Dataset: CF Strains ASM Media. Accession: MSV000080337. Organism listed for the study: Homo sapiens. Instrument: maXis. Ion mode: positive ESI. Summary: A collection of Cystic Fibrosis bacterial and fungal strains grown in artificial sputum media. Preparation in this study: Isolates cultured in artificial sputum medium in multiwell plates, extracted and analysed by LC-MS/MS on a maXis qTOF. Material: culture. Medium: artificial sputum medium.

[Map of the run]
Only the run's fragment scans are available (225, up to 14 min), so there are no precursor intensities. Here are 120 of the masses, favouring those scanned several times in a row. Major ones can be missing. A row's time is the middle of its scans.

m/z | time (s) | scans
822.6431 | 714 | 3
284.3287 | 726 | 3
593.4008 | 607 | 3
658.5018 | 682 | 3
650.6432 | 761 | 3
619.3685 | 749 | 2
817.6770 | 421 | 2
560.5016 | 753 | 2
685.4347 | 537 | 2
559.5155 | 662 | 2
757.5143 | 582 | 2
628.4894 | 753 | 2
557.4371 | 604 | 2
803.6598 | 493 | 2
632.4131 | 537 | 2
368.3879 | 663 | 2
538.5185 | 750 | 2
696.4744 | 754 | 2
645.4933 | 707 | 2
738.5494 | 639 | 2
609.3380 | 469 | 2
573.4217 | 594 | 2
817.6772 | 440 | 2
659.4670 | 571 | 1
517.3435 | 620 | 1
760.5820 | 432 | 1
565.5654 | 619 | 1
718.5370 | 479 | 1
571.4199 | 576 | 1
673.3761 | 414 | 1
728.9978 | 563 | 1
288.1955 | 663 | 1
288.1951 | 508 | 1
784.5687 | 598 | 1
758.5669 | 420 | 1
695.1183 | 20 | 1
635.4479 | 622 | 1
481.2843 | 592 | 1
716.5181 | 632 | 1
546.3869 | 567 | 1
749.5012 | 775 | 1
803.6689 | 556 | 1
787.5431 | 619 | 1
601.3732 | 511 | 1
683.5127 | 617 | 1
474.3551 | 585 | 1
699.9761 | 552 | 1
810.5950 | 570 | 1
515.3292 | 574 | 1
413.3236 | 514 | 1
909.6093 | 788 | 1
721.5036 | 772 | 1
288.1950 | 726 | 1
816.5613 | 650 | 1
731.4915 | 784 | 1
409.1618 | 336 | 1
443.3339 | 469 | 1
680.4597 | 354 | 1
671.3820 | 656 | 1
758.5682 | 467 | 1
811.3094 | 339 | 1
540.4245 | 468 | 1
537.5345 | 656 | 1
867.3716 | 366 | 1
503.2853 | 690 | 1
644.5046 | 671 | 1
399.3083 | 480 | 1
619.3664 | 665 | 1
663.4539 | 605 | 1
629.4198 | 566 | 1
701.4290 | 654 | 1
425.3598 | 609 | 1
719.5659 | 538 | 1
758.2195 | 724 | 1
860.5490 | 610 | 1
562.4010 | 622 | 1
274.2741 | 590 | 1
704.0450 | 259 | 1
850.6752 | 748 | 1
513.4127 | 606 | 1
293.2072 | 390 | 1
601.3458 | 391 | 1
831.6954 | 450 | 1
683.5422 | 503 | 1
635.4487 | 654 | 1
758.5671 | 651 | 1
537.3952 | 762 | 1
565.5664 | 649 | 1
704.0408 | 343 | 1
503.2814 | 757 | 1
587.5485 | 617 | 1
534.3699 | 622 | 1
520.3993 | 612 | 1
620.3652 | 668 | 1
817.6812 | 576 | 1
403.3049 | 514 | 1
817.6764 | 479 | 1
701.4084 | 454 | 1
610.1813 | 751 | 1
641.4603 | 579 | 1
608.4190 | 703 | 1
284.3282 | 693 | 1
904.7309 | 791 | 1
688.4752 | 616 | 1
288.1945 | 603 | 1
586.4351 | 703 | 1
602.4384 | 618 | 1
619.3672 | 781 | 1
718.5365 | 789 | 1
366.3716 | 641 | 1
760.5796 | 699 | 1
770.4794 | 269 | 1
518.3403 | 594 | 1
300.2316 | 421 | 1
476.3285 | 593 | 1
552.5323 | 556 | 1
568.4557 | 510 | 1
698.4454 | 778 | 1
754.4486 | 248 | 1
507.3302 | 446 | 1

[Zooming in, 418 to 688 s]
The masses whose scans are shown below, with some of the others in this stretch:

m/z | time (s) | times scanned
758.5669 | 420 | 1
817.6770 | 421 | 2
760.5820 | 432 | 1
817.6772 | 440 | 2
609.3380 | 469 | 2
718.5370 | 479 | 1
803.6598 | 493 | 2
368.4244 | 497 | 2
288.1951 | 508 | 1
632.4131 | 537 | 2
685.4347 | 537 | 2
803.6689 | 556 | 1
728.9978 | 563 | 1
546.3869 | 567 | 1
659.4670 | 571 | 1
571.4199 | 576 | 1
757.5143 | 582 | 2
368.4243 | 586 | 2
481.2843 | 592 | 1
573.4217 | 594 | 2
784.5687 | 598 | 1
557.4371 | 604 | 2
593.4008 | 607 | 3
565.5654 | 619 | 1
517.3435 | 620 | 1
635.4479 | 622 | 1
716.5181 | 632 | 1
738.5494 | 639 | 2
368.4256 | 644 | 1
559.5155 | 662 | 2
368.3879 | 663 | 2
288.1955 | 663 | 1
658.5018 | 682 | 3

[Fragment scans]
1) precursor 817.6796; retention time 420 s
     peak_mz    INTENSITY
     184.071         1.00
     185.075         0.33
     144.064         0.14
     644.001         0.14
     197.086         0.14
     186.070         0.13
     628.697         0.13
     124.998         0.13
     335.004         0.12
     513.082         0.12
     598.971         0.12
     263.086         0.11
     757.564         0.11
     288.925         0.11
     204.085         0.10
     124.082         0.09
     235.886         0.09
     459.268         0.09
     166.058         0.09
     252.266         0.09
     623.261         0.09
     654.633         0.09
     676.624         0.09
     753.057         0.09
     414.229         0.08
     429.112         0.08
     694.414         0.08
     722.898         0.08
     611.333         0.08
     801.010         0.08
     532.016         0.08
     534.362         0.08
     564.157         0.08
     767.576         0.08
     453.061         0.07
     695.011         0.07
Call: Ion formula probably C46H94N2O7P+.

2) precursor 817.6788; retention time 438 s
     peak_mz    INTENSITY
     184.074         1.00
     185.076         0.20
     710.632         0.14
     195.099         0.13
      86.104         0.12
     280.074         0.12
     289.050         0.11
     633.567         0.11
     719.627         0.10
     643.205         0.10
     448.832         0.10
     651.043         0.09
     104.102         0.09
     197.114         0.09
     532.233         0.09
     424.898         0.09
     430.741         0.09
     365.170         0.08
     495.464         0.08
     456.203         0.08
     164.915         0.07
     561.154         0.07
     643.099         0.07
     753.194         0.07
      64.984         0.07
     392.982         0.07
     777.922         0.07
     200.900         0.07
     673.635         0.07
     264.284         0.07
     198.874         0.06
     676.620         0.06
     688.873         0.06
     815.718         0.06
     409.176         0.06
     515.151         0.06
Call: A weak lead: PC O-38:2, C46H90NO7P, [M+NH4]+.

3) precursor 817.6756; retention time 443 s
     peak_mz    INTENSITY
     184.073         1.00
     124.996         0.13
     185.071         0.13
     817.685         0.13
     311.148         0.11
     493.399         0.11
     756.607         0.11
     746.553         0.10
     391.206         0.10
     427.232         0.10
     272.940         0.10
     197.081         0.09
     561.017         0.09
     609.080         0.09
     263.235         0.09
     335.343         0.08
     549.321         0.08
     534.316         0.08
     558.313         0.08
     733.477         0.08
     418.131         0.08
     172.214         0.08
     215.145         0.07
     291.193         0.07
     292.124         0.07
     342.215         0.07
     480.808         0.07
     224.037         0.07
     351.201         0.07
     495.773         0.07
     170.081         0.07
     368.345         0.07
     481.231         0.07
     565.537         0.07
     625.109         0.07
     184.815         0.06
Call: A weak lead: PC O-38:2, C46H90NO7P, [M+NH4]+. A better scan would help confirm this.

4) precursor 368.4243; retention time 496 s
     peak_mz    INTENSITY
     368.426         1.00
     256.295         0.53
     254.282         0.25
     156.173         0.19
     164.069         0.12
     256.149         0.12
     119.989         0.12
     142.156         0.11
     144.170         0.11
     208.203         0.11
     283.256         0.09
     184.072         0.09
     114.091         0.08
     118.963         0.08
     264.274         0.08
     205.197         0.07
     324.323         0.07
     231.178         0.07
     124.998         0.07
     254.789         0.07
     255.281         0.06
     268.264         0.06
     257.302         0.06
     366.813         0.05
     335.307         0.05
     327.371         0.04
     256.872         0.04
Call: Ion C25H54N+, likely [M]+ of C25H54N; structure open. Much of the strong signal is not assigned to this ion.

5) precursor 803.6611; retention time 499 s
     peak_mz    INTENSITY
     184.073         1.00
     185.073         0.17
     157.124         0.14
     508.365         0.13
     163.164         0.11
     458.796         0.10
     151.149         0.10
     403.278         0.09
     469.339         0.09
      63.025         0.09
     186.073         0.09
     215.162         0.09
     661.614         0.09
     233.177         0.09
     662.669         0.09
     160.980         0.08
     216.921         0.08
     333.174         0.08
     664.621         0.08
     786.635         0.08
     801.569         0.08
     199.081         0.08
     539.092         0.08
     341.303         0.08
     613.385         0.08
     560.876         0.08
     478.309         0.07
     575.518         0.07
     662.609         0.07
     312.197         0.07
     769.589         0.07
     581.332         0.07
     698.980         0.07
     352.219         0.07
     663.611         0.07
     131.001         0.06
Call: Ion formula probably C45H92N2O7P+.

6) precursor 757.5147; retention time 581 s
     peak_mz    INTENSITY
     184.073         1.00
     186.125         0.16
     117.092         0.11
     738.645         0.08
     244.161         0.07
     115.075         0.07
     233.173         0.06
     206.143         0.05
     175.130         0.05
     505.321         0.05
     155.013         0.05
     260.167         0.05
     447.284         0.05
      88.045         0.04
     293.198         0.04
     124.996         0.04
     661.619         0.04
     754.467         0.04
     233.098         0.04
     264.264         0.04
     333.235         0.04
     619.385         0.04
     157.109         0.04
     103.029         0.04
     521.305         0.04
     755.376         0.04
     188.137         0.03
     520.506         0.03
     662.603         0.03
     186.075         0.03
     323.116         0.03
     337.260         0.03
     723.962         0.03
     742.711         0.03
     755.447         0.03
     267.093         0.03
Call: Assigned product ions: 505.321 C21H50N2O9P+, 260.167 C16H22NO2+, 233.098 C17H13O+, 184.073 C5H15NO4P+, 117.092 C6H13O2+, 115.075 C6H11O2+. Ion formula probably C40H74N2O9P+.
Structure candidates for C40H73N2O9P [M+H]+, most likely first: SM(d17:2(4E,8Z)/5-iso PGF2VI), CCCCCCCCC=CCCC=CC(O)C(COP(=O)([O-])OCC[N+](C)(C)C)NC(=O)CC=CCC1C(O)CC(O)C1C=CC(O)CCCCC: 18%; something else: 82%

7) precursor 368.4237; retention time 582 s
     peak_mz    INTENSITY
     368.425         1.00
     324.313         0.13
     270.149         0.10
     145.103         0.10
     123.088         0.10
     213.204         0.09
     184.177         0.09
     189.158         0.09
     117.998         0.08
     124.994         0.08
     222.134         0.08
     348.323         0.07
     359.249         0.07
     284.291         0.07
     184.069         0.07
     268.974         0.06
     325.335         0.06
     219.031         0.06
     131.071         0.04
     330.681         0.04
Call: Ion formula probably C25H54N+. A better scan would help confirm this.

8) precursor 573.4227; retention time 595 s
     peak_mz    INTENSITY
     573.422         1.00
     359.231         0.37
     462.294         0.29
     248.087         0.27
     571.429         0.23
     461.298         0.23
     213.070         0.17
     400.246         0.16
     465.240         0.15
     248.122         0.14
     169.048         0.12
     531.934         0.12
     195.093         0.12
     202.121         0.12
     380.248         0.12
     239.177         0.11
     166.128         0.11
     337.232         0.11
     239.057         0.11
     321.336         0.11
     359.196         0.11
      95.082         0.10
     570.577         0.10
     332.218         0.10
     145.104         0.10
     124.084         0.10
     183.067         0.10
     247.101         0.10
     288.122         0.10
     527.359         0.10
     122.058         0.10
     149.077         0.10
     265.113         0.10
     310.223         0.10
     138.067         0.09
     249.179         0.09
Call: Ion formula probably C32H58N2NaO5+. This ion alone may not settle the call.

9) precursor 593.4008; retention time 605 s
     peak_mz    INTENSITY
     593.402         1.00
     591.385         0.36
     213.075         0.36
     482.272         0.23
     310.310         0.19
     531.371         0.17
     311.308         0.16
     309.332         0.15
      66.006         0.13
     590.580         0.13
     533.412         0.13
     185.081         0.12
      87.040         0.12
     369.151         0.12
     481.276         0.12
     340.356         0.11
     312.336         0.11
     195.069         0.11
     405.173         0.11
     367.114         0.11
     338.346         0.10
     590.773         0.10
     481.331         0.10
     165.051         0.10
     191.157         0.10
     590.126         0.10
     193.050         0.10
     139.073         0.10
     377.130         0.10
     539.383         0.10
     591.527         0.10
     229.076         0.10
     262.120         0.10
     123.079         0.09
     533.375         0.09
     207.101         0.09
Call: Ion formula C32H58NaO8+; adduct and structure open. A better scan would help confirm this.

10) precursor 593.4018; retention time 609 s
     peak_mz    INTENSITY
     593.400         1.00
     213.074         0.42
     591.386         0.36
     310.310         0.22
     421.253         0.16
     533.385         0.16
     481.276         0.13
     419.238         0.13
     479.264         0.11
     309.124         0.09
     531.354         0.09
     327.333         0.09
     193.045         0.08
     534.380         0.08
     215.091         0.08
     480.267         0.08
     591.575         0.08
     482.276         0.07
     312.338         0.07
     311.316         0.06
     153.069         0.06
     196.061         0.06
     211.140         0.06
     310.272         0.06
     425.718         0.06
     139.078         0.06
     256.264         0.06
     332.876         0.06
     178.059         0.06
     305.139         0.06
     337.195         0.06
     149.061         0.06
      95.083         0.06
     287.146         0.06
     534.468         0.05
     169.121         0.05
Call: Ion formula C32H58NaO8+; adduct and structure open. A better scan would help confirm this.

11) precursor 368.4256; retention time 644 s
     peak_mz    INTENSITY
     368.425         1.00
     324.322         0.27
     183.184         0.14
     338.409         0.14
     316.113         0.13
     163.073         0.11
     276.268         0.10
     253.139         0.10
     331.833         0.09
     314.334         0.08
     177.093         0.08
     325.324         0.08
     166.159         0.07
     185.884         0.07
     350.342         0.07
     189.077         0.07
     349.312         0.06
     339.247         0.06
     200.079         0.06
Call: Ion formula probably C25H54N+. A better scan would help confirm this.

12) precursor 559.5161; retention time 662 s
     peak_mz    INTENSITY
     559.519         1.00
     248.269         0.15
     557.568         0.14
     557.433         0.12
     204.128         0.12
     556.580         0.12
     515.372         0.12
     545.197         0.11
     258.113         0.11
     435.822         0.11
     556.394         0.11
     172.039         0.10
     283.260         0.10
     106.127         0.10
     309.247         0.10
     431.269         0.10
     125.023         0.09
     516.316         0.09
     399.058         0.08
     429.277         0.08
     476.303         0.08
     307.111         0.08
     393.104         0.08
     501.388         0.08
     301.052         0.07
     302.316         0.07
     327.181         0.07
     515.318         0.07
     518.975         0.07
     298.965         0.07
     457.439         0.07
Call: Ion formula probably C34H68N2NaO2+. This ion alone may not settle the call.

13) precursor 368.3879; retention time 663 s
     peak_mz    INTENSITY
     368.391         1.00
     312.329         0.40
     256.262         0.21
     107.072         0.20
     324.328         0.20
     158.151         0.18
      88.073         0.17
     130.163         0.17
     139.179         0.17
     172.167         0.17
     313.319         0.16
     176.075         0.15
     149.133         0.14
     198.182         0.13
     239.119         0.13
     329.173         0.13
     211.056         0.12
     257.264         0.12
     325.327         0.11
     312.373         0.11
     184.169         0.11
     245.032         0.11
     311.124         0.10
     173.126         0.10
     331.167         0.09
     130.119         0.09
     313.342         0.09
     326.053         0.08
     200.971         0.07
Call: Ion formula probably C24H50NO+.

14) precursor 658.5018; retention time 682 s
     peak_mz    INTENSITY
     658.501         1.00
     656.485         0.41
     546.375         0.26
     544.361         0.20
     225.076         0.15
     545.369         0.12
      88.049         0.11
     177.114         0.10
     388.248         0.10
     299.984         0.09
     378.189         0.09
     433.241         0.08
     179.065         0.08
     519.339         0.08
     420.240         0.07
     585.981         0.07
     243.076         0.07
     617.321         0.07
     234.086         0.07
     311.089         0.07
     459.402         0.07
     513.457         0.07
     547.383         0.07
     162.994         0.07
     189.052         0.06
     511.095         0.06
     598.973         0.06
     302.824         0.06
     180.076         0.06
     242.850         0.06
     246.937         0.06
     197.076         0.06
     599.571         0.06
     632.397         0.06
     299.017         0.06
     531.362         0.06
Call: Ion formula probably C38H69NNaO6+. This ion alone may not settle the call.

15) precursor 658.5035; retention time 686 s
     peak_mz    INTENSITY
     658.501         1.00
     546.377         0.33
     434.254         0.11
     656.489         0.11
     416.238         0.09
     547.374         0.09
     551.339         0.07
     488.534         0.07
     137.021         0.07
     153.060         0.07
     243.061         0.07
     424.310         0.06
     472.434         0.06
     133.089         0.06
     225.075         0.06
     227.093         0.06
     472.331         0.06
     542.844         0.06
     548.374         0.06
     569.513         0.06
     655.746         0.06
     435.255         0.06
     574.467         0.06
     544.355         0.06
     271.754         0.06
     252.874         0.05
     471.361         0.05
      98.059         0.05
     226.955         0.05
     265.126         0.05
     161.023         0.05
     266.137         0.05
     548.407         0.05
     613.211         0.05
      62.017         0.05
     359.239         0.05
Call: Ion formula probably C38H69NNaO6+. This ion alone may not settle the call.

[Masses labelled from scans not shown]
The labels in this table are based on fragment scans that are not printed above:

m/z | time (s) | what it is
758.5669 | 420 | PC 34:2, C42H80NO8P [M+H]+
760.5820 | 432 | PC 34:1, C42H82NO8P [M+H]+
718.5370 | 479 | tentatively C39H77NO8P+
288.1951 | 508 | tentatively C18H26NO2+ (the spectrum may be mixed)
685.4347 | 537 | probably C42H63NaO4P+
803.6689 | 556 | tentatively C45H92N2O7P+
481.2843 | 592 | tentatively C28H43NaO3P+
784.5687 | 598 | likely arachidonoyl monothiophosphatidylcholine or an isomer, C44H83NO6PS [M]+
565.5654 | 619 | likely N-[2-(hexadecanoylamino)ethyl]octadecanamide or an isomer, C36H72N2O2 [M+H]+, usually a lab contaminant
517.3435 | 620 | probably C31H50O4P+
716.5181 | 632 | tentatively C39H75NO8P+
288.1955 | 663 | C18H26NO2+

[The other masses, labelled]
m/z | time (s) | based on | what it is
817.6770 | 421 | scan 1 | tentatively C46H94N2O7P+
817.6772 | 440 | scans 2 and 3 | tentatively PC O-38:2, C46H90NO7P [M+NH4]+
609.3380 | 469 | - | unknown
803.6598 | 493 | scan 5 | tentatively C45H92N2O7P+
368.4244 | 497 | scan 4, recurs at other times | probably C25H54N [M]+ (the spectrum may be mixed) (perhaps background, or a peak's tail)
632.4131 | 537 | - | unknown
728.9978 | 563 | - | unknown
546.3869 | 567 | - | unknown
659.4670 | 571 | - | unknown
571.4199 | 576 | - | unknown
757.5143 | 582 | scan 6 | tentatively C40H74N2O9P+
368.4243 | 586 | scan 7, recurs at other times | tentatively C25H54N+ (perhaps background, or a peak's tail)
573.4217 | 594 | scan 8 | tentatively C32H58N2NaO5+
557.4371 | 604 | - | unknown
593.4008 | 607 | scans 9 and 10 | probably C32H58NaO8+
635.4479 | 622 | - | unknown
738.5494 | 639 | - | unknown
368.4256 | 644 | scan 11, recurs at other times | tentatively C25H54N+ (perhaps background, or a peak's tail)
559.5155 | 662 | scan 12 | tentatively C34H68N2NaO2+
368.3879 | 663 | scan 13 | tentatively C24H50NO+
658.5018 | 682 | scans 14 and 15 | tentatively C38H69NNaO6+